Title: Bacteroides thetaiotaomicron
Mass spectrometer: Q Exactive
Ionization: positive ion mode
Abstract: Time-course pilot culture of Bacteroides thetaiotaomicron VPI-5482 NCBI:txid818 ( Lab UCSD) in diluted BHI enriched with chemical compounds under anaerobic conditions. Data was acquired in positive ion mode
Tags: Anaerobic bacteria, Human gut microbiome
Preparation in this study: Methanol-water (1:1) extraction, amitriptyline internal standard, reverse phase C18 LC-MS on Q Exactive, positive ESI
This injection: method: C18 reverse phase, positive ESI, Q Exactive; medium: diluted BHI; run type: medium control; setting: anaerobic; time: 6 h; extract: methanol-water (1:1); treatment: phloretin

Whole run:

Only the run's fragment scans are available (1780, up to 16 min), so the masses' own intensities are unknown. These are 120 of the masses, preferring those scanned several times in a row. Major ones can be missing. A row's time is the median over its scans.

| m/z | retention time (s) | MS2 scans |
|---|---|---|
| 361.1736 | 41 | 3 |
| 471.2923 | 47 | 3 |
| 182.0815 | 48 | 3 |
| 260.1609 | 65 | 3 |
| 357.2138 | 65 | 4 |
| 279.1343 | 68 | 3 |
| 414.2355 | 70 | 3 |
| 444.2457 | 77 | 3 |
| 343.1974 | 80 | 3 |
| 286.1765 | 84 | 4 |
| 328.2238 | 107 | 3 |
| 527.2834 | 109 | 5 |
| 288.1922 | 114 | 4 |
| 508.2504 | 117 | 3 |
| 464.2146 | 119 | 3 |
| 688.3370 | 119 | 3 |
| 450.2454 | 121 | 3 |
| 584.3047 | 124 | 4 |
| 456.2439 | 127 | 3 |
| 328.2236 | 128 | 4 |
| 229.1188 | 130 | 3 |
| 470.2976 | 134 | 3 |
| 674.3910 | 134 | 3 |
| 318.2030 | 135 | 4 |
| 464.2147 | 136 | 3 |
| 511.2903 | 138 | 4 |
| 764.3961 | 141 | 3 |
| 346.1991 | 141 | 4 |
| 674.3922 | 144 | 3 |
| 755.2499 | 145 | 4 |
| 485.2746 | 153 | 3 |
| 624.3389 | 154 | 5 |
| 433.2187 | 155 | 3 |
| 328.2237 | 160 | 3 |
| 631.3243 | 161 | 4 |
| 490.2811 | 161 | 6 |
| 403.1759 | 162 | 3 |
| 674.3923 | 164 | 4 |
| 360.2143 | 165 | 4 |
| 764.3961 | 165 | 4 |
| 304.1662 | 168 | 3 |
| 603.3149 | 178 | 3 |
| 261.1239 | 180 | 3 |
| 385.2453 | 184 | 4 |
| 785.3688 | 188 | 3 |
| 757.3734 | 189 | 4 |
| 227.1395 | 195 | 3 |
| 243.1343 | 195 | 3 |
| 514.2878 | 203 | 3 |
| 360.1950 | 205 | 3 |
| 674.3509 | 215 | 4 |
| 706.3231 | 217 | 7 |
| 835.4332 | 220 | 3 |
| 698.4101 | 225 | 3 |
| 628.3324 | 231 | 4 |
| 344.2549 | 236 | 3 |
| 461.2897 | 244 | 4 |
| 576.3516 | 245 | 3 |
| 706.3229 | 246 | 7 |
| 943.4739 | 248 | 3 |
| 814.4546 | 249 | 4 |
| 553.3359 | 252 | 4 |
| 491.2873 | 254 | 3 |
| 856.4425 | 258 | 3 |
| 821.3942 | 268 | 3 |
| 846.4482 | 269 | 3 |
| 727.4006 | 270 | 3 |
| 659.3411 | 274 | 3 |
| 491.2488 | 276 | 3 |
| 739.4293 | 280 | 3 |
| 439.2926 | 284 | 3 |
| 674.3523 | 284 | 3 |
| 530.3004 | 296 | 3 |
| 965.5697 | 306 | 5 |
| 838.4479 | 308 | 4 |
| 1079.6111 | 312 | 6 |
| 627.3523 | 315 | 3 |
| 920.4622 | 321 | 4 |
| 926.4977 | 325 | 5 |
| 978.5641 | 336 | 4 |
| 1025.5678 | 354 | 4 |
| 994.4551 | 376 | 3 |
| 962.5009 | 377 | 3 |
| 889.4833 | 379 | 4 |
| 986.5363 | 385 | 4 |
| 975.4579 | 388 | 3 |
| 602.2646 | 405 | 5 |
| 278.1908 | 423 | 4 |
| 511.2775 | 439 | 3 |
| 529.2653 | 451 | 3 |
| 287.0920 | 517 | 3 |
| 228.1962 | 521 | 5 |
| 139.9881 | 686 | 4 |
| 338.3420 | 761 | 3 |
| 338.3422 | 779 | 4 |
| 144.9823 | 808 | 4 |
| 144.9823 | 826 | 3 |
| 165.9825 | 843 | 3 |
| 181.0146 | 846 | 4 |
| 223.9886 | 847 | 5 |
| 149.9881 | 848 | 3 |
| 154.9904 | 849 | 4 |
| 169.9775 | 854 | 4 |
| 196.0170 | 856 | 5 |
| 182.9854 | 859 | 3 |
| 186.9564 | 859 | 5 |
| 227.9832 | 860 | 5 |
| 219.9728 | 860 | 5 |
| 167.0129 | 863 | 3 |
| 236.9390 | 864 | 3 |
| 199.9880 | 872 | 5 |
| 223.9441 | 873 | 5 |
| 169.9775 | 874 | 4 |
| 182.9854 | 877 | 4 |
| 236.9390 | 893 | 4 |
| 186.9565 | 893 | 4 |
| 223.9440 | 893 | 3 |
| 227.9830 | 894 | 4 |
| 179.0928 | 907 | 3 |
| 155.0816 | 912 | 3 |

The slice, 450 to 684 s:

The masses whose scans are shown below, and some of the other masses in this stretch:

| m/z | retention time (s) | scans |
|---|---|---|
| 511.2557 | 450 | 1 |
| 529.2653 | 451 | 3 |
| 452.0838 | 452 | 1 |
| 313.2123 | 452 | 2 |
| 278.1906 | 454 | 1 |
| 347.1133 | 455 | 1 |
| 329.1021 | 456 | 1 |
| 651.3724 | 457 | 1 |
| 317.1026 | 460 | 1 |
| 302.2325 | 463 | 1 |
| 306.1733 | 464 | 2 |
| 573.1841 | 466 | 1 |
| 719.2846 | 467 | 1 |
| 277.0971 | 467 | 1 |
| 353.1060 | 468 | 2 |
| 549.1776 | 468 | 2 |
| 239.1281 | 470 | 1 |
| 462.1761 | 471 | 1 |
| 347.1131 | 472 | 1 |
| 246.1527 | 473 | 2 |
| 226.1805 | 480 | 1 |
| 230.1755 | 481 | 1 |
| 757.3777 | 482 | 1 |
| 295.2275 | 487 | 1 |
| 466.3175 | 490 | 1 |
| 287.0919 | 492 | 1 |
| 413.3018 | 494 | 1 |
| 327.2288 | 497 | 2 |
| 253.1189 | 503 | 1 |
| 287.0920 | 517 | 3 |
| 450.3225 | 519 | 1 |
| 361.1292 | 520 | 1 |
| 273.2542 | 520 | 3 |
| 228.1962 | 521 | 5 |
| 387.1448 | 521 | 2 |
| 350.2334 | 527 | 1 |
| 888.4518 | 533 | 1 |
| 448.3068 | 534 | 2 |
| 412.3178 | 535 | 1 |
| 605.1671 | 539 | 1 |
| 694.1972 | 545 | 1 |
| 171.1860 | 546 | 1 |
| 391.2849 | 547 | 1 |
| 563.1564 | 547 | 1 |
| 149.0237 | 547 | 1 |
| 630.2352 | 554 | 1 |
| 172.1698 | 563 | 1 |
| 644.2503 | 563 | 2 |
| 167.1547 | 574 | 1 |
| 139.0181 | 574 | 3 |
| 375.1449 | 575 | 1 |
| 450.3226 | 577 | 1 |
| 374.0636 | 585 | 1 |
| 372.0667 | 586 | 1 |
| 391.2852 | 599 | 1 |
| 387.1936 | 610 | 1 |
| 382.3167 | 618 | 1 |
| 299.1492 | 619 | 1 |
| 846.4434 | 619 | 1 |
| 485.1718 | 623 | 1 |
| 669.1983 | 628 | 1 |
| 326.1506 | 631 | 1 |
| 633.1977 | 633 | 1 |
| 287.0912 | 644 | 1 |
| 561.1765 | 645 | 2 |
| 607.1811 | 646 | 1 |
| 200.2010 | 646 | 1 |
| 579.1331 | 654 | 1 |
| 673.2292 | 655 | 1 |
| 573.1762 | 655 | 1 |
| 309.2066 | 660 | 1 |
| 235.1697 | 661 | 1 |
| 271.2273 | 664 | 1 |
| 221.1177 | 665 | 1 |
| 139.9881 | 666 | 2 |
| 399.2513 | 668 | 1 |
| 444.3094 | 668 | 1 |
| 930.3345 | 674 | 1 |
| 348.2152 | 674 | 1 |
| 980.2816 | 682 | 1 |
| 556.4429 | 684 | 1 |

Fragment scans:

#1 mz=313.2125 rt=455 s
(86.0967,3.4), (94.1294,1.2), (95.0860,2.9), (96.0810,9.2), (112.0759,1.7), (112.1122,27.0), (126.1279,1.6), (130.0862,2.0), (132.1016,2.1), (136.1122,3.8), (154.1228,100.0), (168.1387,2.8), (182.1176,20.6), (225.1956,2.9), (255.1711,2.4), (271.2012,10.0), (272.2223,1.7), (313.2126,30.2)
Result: Ion C16H29N2O4+, likely [M+H]+ of C16H28N2O4; structure open.
Fragment ions: m/z 313.2126 precursor; m/z 271.2012 C14H27N2O3+; m/z 182.1176 C10H16NO2+; m/z 154.1228 C9H16NO+; m/z 112.1122 C7H14N+; m/z 96.0810 C6H10N+

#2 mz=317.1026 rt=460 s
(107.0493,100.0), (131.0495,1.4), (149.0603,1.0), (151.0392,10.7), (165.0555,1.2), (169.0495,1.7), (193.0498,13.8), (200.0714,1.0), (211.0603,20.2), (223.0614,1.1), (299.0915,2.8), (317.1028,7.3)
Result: Ion C17H17O6+, likely [M+H]+ of C17H16O6; structure open.
Fragment ions: m/z 317.1028 precursor; m/z 211.0603 C10H11O5+; m/z 193.0498 C10H9O4+; m/z 151.0392 C8H7O3+; m/z 107.0493 C7H7O+

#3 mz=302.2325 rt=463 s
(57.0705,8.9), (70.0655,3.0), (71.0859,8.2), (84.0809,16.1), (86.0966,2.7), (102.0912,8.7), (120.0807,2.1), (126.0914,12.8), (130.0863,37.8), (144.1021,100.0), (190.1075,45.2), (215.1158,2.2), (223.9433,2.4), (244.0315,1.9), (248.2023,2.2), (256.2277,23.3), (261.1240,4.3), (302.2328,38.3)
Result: Ion C16H32NO4+, likely [M+H]+ of C16H31NO4; structure open. Class: Carboxylic acids and derivatives.
Fragment ions: m/z 302.2328 precursor; m/z 256.2277 C15H30NO2+; m/z 190.1075 C8H16NO4+; m/z 144.1021 C7H14NO2+; m/z 130.0863 C6H12NO2+; m/z 126.0914 C7H12NO+; m/z 102.0912 C5H12NO+; m/z 84.0809 C5H10N+; m/z 71.0859 C5H11+; m/z 57.0705 C4H9+

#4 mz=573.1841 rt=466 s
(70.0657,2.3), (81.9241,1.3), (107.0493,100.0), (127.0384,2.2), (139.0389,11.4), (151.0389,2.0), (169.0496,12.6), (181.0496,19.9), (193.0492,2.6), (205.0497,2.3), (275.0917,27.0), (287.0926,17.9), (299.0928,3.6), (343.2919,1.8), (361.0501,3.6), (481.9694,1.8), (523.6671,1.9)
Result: Low-mass fragments fit 139.0389 C7H7O3+, 107.0493 C7H7O+. Formula candidates: C26H29N4O11+, score 0.14. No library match.

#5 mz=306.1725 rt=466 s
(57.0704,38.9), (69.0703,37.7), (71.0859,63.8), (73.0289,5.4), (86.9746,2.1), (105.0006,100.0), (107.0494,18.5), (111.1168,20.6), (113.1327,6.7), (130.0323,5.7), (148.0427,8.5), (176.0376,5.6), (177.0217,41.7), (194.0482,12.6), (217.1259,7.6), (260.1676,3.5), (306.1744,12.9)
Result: Ion C14H28NO4S+, likely [M+H]+ of C14H27NO4S; structure open. Class: Carboxylic acids and derivatives.
Fragment ions: m/z 306.1744 precursor; m/z 217.1259 C11H21O2S+; m/z 194.0482 C6H12NO4S+; m/z 177.0217 C6H9O4S+; m/z 176.0376 C6H10NO3S+; m/z 148.0427 C5H10NO2S+; m/z 130.0323 C5H8NOS+; m/z 113.1327 C8H17+; m/z 111.1168 C8H15+; m/z 107.0494 C7H7O+; m/z 105.0006 C3H5O2S+; m/z 73.0289 C3H5O2+; m/z 71.0859 C5H11+; m/z 69.0703 C5H9+; m/z 57.0704 C4H9+
Chance of each structure for C14H27NO4S [M+H]+: CCCCC(CC)COC(=O)CCSCC(N)C(=O)O (in silico) 0.18; CC(C)CCCCCOC(=O)CCSCC(N)C(=O)O (in silico) 0.03; CCCCCCCCOC(=O)CCSCC(N)C(=O)O (in silico) 0.03; something else 0.76

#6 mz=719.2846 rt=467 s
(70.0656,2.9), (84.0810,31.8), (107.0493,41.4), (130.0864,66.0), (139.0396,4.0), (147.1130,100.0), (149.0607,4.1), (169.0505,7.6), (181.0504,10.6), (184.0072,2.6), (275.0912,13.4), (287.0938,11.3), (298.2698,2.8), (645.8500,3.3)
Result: Low-mass fragments fit 147.1130 C6H15N2O2+, 130.0864 C6H12NO2+, 107.0493 C7H7O+, 84.0810 C5H10N+. Formula: undetermined. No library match.

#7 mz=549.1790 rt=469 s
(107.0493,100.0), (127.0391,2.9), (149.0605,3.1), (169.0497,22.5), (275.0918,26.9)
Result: Composition C30H29O10+; not identified further.
Fragment ions: m/z 275.0918 C15H15O5+; m/z 169.0497 C8H9O4+; m/z 107.0493 C7H7O+

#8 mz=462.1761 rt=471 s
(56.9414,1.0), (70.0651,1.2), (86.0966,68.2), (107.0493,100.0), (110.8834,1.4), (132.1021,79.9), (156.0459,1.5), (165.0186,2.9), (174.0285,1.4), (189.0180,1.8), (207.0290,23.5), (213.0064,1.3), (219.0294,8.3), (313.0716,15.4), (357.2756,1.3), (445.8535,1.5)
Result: Formula candidates: C23H28NO9+, score 0.86. If C23H28NO9+: assigned ions: 313.0716 C17H13O6+, 219.0294 C11H7O5+, 207.0290 C10H7O5+, 107.0493 C7H7O+. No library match.

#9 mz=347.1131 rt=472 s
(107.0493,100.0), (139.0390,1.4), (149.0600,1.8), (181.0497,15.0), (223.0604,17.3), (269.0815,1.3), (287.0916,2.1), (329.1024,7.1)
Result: Ion C18H19O7+, likely [M+H]+ of C18H18O7; structure open.
Fragment ions: m/z 329.1024 C18H17O6+; m/z 223.0604 C11H11O5+; m/z 181.0497 C9H9O4+; m/z 107.0493 C7H7O+

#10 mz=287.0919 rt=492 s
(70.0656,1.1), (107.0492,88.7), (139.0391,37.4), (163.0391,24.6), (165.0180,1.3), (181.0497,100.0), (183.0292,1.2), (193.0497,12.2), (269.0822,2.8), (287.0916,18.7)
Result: Ion C16H15O5+, likely [M+H]+ of C16H14O5; structure open.
Fragment ions: m/z 287.0916 precursor; m/z 193.0497 C10H9O4+; m/z 181.0497 C9H9O4+; m/z 163.0391 C9H7O3+; m/z 139.0391 C7H7O3+; m/z 107.0492 C7H7O+
Chance of each structure for C16H14O5 [M+H]+: O=C1c2c(O)cc(O)cc2OCC1Cc1ccc(O)cc1 0.09; O=C(CCc1ccc(O)cc1)c1cc2c(cc1O)OCO2 (in silico) 0.05; something else 0.86

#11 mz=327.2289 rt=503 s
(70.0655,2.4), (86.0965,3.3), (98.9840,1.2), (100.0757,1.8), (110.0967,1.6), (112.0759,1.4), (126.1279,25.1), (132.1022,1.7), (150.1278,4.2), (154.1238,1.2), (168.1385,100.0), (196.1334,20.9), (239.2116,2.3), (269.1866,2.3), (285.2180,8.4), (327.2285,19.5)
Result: Ion formula probably C17H31N2O4+. Class: Carboxylic acids and derivatives.
Fragment ions: m/z 327.2285 precursor; m/z 285.2180 C15H29N2O3+; m/z 196.1334 C11H18NO2+; m/z 168.1385 C10H18NO+; m/z 150.1278 C10H16N+; m/z 126.1279 C8H16N+

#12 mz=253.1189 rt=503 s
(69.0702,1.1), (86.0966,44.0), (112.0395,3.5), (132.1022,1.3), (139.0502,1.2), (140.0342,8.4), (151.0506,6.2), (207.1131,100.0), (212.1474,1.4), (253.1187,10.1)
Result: Ion C12H17N2O4+, likely [M+H]+ of C12H16N2O4; structure open. Class: Carboxylic acids and derivatives.
Fragment ions: m/z 253.1187 precursor; m/z 207.1131 C11H15N2O2+; m/z 151.0506 C7H7N2O2+; m/z 140.0342 C6H6NO3+; m/z 86.0966 C5H12N+
Chance of each structure for C12H16N2O4 [M+H]+: CCC(C)C(NC(=O)c1ncccc1O)C(=O)O 0.16; something else 0.84

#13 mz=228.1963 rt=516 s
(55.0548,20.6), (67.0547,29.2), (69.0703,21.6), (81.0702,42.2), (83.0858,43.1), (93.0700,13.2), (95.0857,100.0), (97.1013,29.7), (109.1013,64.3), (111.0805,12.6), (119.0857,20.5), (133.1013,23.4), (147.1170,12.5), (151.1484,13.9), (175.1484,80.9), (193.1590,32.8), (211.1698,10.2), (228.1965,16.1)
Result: Composition C13H26NO2+; not identified further. Class: Fatty Acyls.
Fragment ions: m/z 228.1965 precursor; m/z 211.1698 C13H23O2+; m/z 193.1590 C13H21O+; m/z 175.1484 C13H19+; m/z 151.1484 C11H19+; m/z 147.1170 C11H15+; m/z 133.1013 C10H13+; m/z 119.0857 C9H11+; m/z 111.0805 C7H11O+; m/z 109.1013 C8H13+; m/z 97.1013 C7H13+; m/z 95.0857 C7H11+; m/z 93.0700 C7H9+; m/z 83.0858 C6H11+; m/z 81.0702 C6H9+; m/z 69.0703 C5H9+; m/z 67.0547 C5H7+; m/z 55.0548 C4H7+

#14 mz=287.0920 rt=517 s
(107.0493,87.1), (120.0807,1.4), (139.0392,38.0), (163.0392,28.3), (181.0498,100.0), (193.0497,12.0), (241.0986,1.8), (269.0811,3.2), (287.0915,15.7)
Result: Composition C16H15O5+; not identified further.
Fragment ions: m/z 287.0915 precursor; m/z 193.0497 C10H9O4+; m/z 181.0498 C9H9O4+; m/z 163.0392 C9H7O3+; m/z 139.0392 C7H7O3+; m/z 107.0493 C7H7O+

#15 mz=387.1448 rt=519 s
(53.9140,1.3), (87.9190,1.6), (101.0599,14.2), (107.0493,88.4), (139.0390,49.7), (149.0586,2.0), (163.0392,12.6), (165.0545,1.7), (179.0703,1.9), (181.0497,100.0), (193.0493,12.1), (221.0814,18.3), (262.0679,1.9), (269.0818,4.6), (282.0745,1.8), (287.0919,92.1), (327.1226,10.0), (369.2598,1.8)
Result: Ion formula probably C21H23O7+.
Fragment ions: m/z 327.1226 C19H19O5+; m/z 287.0919 C16H15O5+; m/z 269.0818 C16H13O4+; m/z 221.0814 C12H13O4+; m/z 193.0493 C10H9O4+; m/z 181.0497 C9H9O4+; m/z 163.0392 C9H7O3+; m/z 139.0390 C7H7O3+; m/z 107.0493 C7H7O+; m/z 101.0599 C5H9O2+

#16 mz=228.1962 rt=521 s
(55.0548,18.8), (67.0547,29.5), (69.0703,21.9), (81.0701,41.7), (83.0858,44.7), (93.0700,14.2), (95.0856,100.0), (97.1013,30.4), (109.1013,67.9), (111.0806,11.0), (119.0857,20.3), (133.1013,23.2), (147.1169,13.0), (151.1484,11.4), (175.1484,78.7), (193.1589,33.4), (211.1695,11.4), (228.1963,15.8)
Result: Composition C13H26NO2+; not identified further. Class: Fatty Acyls.
Fragment ions: m/z 228.1963 precursor; m/z 211.1695 C13H23O2+; m/z 193.1589 C13H21O+; m/z 175.1484 C13H19+; m/z 151.1484 C11H19+; m/z 147.1169 C11H15+; m/z 133.1013 C10H13+; m/z 119.0857 C9H11+; m/z 111.0806 C7H11O+; m/z 109.1013 C8H13+; m/z 97.1013 C7H13+; m/z 95.0856 C7H11+; m/z 93.0700 C7H9+; m/z 83.0858 C6H11+; m/z 81.0701 C6H9+; m/z 69.0703 C5H9+; m/z 67.0547 C5H7+; m/z 55.0548 C4H7+

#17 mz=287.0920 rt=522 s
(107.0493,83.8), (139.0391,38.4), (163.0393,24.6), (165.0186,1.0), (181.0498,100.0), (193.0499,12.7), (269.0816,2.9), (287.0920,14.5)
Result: Composition C16H15O5+; not identified further.
Fragment ions: m/z 287.0920 precursor; m/z 193.0499 C10H9O4+; m/z 181.0498 C9H9O4+; m/z 163.0393 C9H7O3+; m/z 139.0391 C7H7O3+; m/z 107.0493 C7H7O+

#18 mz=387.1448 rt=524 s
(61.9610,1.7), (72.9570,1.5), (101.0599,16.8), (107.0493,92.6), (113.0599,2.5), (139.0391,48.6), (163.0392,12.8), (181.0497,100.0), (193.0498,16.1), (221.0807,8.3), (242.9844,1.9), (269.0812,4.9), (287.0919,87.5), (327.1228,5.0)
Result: Ion formula probably C21H23O7+.
Fragment ions: m/z 327.1228 C19H19O5+; m/z 287.0919 C16H15O5+; m/z 269.0812 C16H13O4+; m/z 221.0807 C12H13O4+; m/z 193.0498 C10H9O4+; m/z 181.0497 C9H9O4+; m/z 163.0392 C9H7O3+; m/z 139.0391 C7H7O3+; m/z 107.0493 C7H7O+; m/z 101.0599 C5H9O2+

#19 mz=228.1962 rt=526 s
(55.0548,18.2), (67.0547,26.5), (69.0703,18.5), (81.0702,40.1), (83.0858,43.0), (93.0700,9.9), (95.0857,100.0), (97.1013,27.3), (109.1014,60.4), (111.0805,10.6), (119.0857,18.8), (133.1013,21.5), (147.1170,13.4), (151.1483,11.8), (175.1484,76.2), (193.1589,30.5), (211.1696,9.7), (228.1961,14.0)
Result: Composition C13H26NO2+; not identified further. Class: Fatty Acyls.
Fragment ions: m/z 228.1961 precursor; m/z 211.1696 C13H23O2+; m/z 193.1589 C13H21O+; m/z 175.1484 C13H19+; m/z 151.1483 C11H19+; m/z 147.1170 C11H15+; m/z 133.1013 C10H13+; m/z 119.0857 C9H11+; m/z 111.0805 C7H11O+; m/z 109.1014 C8H13+; m/z 97.1013 C7H13+; m/z 95.0857 C7H11+; m/z 93.0700 C7H9+; m/z 83.0858 C6H11+; m/z 81.0702 C6H9+; m/z 69.0703 C5H9+; m/z 67.0547 C5H7+; m/z 55.0548 C4H7+

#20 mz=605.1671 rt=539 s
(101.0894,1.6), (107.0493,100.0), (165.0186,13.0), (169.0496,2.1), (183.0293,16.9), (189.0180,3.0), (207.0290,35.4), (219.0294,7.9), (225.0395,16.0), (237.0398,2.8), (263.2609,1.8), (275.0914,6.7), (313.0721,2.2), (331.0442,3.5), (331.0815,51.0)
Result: Ion C32H29O12+, likely [M+H]+ of C32H28O12; structure open. Class: Diarylheptanoids.
Fragment ions: m/z 331.0815 C17H15O7+; m/z 275.0914 C15H15O5+; m/z 225.0395 C10H9O6+; m/z 219.0294 C11H7O5+; m/z 207.0290 C10H7O5+; m/z 183.0293 C8H7O5+; m/z 165.0186 C8H5O4+; m/z 107.0493 C7H7O+

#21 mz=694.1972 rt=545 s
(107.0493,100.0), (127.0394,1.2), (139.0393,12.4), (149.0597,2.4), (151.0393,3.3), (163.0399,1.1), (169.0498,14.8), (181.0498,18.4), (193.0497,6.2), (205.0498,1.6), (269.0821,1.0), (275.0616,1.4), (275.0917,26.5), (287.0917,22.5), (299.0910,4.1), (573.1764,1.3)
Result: Low-mass fragments fit 169.0498 C8H9O4+, 139.0393 C7H7O3+, 107.0493 C7H7O+. Formula candidates: C24H41NO20P+, score 0.46; C31H36NO17+, score 0.16. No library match.

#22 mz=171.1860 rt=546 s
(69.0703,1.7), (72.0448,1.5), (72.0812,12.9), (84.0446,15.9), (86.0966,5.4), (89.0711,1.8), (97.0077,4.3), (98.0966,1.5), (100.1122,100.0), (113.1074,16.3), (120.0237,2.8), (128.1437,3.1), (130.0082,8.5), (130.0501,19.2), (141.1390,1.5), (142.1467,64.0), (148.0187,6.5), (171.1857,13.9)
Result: Ion C10H23N2+, likely [M+H]+ of C10H22N2; structure open.
Fragment ions: m/z 171.1857 precursor; m/z 113.1074 C6H13N2+; m/z 100.1122 C6H14N+; m/z 86.0966 C5H12N+; m/z 72.0812 C4H10N+
Chance of each structure for C10H22N2 [M+H]+: N,N,N',N'-tetraethylethene-1,2-diamine, CCN(C=CN(CC)CC)CC 0.17; something else 0.83

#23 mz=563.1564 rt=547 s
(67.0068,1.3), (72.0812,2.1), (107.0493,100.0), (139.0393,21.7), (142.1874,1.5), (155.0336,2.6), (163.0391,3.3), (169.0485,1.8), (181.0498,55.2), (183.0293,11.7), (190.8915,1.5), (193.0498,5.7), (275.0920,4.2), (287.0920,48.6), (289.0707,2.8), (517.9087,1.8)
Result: Composition C30H27O11+; not identified further.
Fragment ions: m/z 287.0920 C16H15O5+; m/z 275.0920 C15H15O5+; m/z 193.0498 C10H9O4+; m/z 183.0293 C8H7O5+; m/z 181.0498 C9H9O4+; m/z 139.0393 C7H7O3+; m/z 107.0493 C7H7O+

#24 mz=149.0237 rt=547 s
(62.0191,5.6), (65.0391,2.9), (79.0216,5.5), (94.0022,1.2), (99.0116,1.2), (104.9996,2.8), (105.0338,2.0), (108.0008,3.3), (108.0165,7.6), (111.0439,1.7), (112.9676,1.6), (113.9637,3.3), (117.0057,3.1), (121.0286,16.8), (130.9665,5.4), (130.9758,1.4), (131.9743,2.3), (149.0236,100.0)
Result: Composition C8H5O3+; not identified further.

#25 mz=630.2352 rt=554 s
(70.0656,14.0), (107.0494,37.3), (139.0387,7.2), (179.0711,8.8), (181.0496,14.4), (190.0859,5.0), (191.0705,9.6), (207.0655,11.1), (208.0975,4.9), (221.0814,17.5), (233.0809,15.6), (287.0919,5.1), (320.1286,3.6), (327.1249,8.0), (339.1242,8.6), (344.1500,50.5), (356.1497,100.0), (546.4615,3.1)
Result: Low-mass fragments fit 107.0494 C7H7O+, 70.0656 C4H8N+. Formula candidates: C35H36NO10+, score 0.43. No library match.

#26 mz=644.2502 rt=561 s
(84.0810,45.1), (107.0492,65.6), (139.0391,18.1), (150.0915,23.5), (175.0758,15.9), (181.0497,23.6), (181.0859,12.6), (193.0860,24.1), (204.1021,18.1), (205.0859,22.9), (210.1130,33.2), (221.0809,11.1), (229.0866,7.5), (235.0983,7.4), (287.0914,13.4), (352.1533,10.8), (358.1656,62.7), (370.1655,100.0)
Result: Ion formula probably C36H38NO10+.
Fragment ions: m/z 370.1655 C21H24NO5+; m/z 358.1656 C20H24NO5+; m/z 352.1533 C21H22NO4+; m/z 287.0914 C16H15O5+; m/z 229.0866 C14H13O3+; m/z 221.0809 C12H13O4+; m/z 210.1130 C11H16NO3+; m/z 205.0859 C12H13O3+; m/z 204.1021 C12H14NO2+; m/z 193.0860 C11H13O3+; m/z 181.0859 C10H13O3+; m/z 181.0497 C9H9O4+; m/z 175.0758 C11H11O2+; m/z 150.0915 C9H12NO+; m/z 139.0391 C7H7O3+; m/z 107.0492 C7H7O+; m/z 84.0810 C5H10N+

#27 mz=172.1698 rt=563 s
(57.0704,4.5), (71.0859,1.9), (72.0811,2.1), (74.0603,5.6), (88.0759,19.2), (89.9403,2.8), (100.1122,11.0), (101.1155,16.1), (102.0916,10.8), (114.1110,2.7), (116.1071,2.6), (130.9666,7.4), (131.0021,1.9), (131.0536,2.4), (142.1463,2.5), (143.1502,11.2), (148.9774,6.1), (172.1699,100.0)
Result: Ion C10H22NO+, likely [M+H]+ of C10H21NO; structure open.
Fragment ions: m/z 172.1699 precursor; m/z 116.1071 C6H14NO+; m/z 102.0916 C5H12NO+; m/z 100.1122 C6H14N+; m/z 88.0759 C4H10NO+; m/z 74.0603 C3H8NO+; m/z 72.0811 C4H10N+; m/z 71.0859 C5H11+; m/z 57.0704 C4H9+
Chance of each structure for C10H21NO [M+H]+: Decanamide, CCCCCCCCCC(N)=O 0.44; something else 0.56

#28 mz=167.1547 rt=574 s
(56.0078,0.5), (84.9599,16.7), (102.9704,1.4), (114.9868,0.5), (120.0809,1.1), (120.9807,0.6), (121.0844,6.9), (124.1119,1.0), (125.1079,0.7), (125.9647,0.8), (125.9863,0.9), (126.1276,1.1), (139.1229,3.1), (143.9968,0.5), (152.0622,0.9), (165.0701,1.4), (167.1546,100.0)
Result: Ion formula probably C10H19N2+. The call may need more than this one scan.

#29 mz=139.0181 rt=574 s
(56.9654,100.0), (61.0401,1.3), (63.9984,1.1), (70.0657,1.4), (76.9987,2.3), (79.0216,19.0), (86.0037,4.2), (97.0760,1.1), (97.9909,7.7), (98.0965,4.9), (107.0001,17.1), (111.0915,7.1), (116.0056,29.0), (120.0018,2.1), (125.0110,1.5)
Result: Probably not a sample metabolite as such: calcium adduct ion, CaC4H7N2O+.

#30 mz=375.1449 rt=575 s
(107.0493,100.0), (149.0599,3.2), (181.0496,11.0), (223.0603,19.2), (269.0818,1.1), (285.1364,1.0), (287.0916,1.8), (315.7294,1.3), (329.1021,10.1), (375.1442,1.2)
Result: Ion C20H23O7+, likely [M+H]+ of C20H22O7; structure open.
Fragment ions: m/z 375.1442 precursor; m/z 329.1021 C18H17O6+; m/z 223.0603 C11H11O5+; m/z 181.0496 C9H9O4+; m/z 107.0493 C7H7O+

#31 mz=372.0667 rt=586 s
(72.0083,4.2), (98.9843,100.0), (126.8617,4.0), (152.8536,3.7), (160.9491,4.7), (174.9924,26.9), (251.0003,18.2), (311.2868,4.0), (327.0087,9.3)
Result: Formula candidates: C9H20NNaO11P+, score 0.10. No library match.

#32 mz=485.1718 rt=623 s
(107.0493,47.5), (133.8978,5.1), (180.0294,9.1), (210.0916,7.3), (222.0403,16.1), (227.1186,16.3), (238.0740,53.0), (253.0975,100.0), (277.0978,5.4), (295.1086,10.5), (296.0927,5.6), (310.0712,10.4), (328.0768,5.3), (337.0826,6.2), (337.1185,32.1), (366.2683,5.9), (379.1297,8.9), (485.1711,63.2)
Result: Formula candidates: C28H25N2O6+, score 0.51. Top candidate: [M+H]+ of C28H24N2O6. If C28H25N2O6+: fragments: 379.1297 C21H19N2O5+, 337.1185 C19H17N2O4+, 337.0826 C18H13N2O5+, 310.0712 C17H12NO5+, 296.0927 C17H14NO4+, 295.1086 C17H15N2O3+, 277.0978 C17H13N2O2+, 253.0975 C15H13N2O2+, 227.1186 C14H15N2O+, 222.0403 C10H8NO5+, 210.0916 C14H12NO+, 180.0294 C8H6NO4+, 107.0493 C7H7O+. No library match.

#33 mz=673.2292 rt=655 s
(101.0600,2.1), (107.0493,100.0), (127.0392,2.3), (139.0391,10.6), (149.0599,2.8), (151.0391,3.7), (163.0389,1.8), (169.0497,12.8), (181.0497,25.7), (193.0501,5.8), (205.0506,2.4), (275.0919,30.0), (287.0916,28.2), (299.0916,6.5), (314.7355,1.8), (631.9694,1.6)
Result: Formula candidates: C37H37O12+, score 0.67; C25H41N2O19+, score 0.17. Top candidate: [M+H]+ of C37H36O12. If C37H37O12+: peaks explained: 299.0916 C17H15O5+, 287.0916 C16H15O5+, 275.0919 C15H15O5+, 193.0501 C10H9O4+, 181.0497 C9H9O4+, 169.0497 C8H9O4+, 139.0391 C7H7O3+, 107.0493 C7H7O+. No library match.

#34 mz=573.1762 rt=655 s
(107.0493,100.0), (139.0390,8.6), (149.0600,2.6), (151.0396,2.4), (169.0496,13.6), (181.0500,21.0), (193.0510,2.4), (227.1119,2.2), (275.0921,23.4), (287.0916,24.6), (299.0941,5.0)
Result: Low-mass fragments fit 139.0390 C7H7O3+, 107.0493 C7H7O+. Formula: undetermined. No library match.

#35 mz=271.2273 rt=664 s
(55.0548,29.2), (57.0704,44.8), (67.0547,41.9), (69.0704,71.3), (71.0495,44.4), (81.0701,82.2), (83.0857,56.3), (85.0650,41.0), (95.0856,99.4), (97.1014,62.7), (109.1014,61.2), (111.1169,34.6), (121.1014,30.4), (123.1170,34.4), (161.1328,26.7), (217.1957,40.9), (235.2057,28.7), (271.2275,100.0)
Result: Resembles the [M+H]+ spectrum of FA 18:2;O (m/z 297.2424); the precursor differs by -C2H2. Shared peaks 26, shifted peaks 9. Likely C16H30O3, observed as [M+H]+. Suggests C2H2 fewer. The link is tentative.
Fragment ions: m/z 271.2275 precursor; m/z 235.2057 C16H27O+; m/z 217.1957 C16H25+; m/z 123.1170 C9H15+; m/z 121.1014 C9H13+; m/z 111.1169 C8H15+; m/z 109.1014 C8H13+; m/z 97.1014 C7H13+; m/z 95.0856 C7H11+; m/z 85.0650 C5H9O+; m/z 83.0857 C6H11+; m/z 81.0701 C6H9+; m/z 71.0495 C4H7O+; m/z 69.0704 C5H9+; m/z 67.0547 C5H7+; m/z 57.0704 C4H9+; m/z 55.0548 C4H7+

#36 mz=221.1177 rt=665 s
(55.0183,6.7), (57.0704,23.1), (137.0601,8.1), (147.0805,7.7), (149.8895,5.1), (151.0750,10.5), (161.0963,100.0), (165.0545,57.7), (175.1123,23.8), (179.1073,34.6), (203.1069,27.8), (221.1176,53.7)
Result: Ion C13H17O3+, likely [M+H]+ of C13H16O3; structure open.
Fragment ions: m/z 221.1176 precursor; m/z 203.1069 C13H15O2+; m/z 179.1073 C11H15O2+; m/z 175.1123 C12H15O+; m/z 165.0545 C9H9O3+; m/z 161.0963 C11H13O+; m/z 151.0750 C9H11O2+; m/z 147.0805 C10H11O+; m/z 137.0601 C8H9O2+; m/z 57.0704 C4H9+; m/z 55.0183 C3H3O+
Chance of each structure for C13H16O3 [M+H]+: CC(=O)C=CC12OC1(C)C=CC(=O)C2(C)C 0.29; 7-tert-butyl-1-oxaspiro[4.5]deca-6,9-diene-2,8-dione, CC(C)(C)C1=CC2(C=CC1=O)CCC(=O)O2 0.05; something else 0.66

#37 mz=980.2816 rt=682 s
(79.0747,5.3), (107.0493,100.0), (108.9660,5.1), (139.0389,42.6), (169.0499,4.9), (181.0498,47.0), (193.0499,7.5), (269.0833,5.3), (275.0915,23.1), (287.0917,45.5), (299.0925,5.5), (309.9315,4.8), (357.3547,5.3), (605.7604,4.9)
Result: Low-mass fragments fit 139.0389 C7H7O3+, 107.0493 C7H7O+. Formula: undetermined. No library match.

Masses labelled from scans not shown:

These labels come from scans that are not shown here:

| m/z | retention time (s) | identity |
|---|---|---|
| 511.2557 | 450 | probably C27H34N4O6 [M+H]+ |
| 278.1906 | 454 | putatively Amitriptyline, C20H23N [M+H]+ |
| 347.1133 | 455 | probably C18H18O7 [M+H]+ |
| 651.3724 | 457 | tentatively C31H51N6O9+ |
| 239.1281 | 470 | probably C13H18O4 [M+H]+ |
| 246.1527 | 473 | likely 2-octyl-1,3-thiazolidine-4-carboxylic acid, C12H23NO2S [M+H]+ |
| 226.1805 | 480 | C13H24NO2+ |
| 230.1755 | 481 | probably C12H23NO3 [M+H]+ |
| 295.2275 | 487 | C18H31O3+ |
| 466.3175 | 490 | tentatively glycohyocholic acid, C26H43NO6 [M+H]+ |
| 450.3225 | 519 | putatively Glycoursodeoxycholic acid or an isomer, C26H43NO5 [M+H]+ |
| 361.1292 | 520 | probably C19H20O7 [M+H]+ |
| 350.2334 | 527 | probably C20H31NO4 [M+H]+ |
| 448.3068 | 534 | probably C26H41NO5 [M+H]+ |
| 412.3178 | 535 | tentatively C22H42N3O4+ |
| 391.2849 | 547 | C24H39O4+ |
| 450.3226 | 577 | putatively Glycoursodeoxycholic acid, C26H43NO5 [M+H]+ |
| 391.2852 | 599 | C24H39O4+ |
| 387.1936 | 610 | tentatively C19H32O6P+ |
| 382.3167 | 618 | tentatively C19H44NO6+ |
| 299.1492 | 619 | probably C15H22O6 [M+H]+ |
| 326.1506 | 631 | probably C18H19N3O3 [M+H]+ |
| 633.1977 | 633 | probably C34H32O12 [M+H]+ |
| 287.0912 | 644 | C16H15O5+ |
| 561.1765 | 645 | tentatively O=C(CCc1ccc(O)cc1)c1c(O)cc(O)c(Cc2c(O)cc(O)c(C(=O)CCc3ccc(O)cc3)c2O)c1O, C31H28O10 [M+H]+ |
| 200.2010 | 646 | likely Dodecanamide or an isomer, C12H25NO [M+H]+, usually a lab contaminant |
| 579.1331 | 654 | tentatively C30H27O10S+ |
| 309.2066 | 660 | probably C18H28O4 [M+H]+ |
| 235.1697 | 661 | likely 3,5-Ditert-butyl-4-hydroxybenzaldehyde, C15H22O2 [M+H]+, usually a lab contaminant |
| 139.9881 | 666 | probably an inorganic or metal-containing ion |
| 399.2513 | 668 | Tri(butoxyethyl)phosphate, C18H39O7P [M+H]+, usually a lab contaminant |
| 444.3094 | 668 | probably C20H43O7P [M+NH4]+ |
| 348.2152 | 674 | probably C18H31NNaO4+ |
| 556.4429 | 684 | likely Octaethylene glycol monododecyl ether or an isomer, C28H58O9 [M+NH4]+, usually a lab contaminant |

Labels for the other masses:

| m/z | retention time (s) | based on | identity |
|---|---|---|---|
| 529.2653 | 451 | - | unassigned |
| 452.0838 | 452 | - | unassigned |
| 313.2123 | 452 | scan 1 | probably C16H28N2O4 [M+H]+ |
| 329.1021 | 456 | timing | probably [M+H-H2O]+ of the molecule that gives 347.1133 (C18H18O7) |
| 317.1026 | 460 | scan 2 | probably C17H16O6 [M+H]+ |
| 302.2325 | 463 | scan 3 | probably C16H31NO4 [M+H]+ |
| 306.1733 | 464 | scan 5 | probably C14H27NO4S [M+H]+ |
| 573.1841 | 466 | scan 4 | unassigned |
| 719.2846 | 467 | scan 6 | unassigned |
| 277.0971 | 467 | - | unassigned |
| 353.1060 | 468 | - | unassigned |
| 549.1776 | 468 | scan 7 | C30H29O10+ |
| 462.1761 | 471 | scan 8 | unassigned |
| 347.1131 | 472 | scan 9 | probably C18H18O7 [M+H]+ |
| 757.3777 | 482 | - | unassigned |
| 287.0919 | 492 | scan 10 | probably C16H14O5 [M+H]+ |
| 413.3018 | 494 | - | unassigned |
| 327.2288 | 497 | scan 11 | tentatively C17H31N2O4+ |
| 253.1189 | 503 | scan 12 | probably C12H16N2O4 [M+H]+ |
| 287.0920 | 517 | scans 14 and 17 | C16H15O5+ |
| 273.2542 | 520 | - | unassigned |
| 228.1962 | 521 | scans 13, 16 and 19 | C13H26NO2+ |
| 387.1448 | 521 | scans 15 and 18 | tentatively C21H23O7+ |
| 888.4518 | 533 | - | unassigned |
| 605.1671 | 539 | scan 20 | probably C32H28O12 [M+H]+ |
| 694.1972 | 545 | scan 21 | unassigned |
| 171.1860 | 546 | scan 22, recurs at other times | probably C10H22N2 [M+H]+ (perhaps background, or a peak's tail) |
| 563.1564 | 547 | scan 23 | C30H27O11+ |
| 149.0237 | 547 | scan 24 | probably C8H5O3+ |
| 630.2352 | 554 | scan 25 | unassigned |
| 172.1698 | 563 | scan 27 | probably C10H21NO [M+H]+ |
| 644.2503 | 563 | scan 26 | tentatively C36H38NO10+ |
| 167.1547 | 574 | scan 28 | tentatively C10H19N2+ |
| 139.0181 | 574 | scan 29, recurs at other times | probably a calcium adduct ion (perhaps background, or a peak's tail) |
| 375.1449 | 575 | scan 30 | probably C20H22O7 [M+H]+ |
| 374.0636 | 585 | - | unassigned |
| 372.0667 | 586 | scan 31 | unassigned |
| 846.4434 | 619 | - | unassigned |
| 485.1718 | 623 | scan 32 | unassigned |
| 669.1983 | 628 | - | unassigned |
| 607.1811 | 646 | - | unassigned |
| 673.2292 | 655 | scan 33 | unassigned |
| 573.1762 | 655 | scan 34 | unassigned |
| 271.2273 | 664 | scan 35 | probably C16H30O3 [M+H]+ |
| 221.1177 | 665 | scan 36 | probably C13H16O3 [M+H]+ |
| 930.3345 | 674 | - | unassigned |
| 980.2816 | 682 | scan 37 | unassigned |

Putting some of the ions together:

- At 455 s, 2 masses probably come from one molecule, C18H18O7: 347.1133 [M+H]+ and 329.1021 [M+H-H2O]+.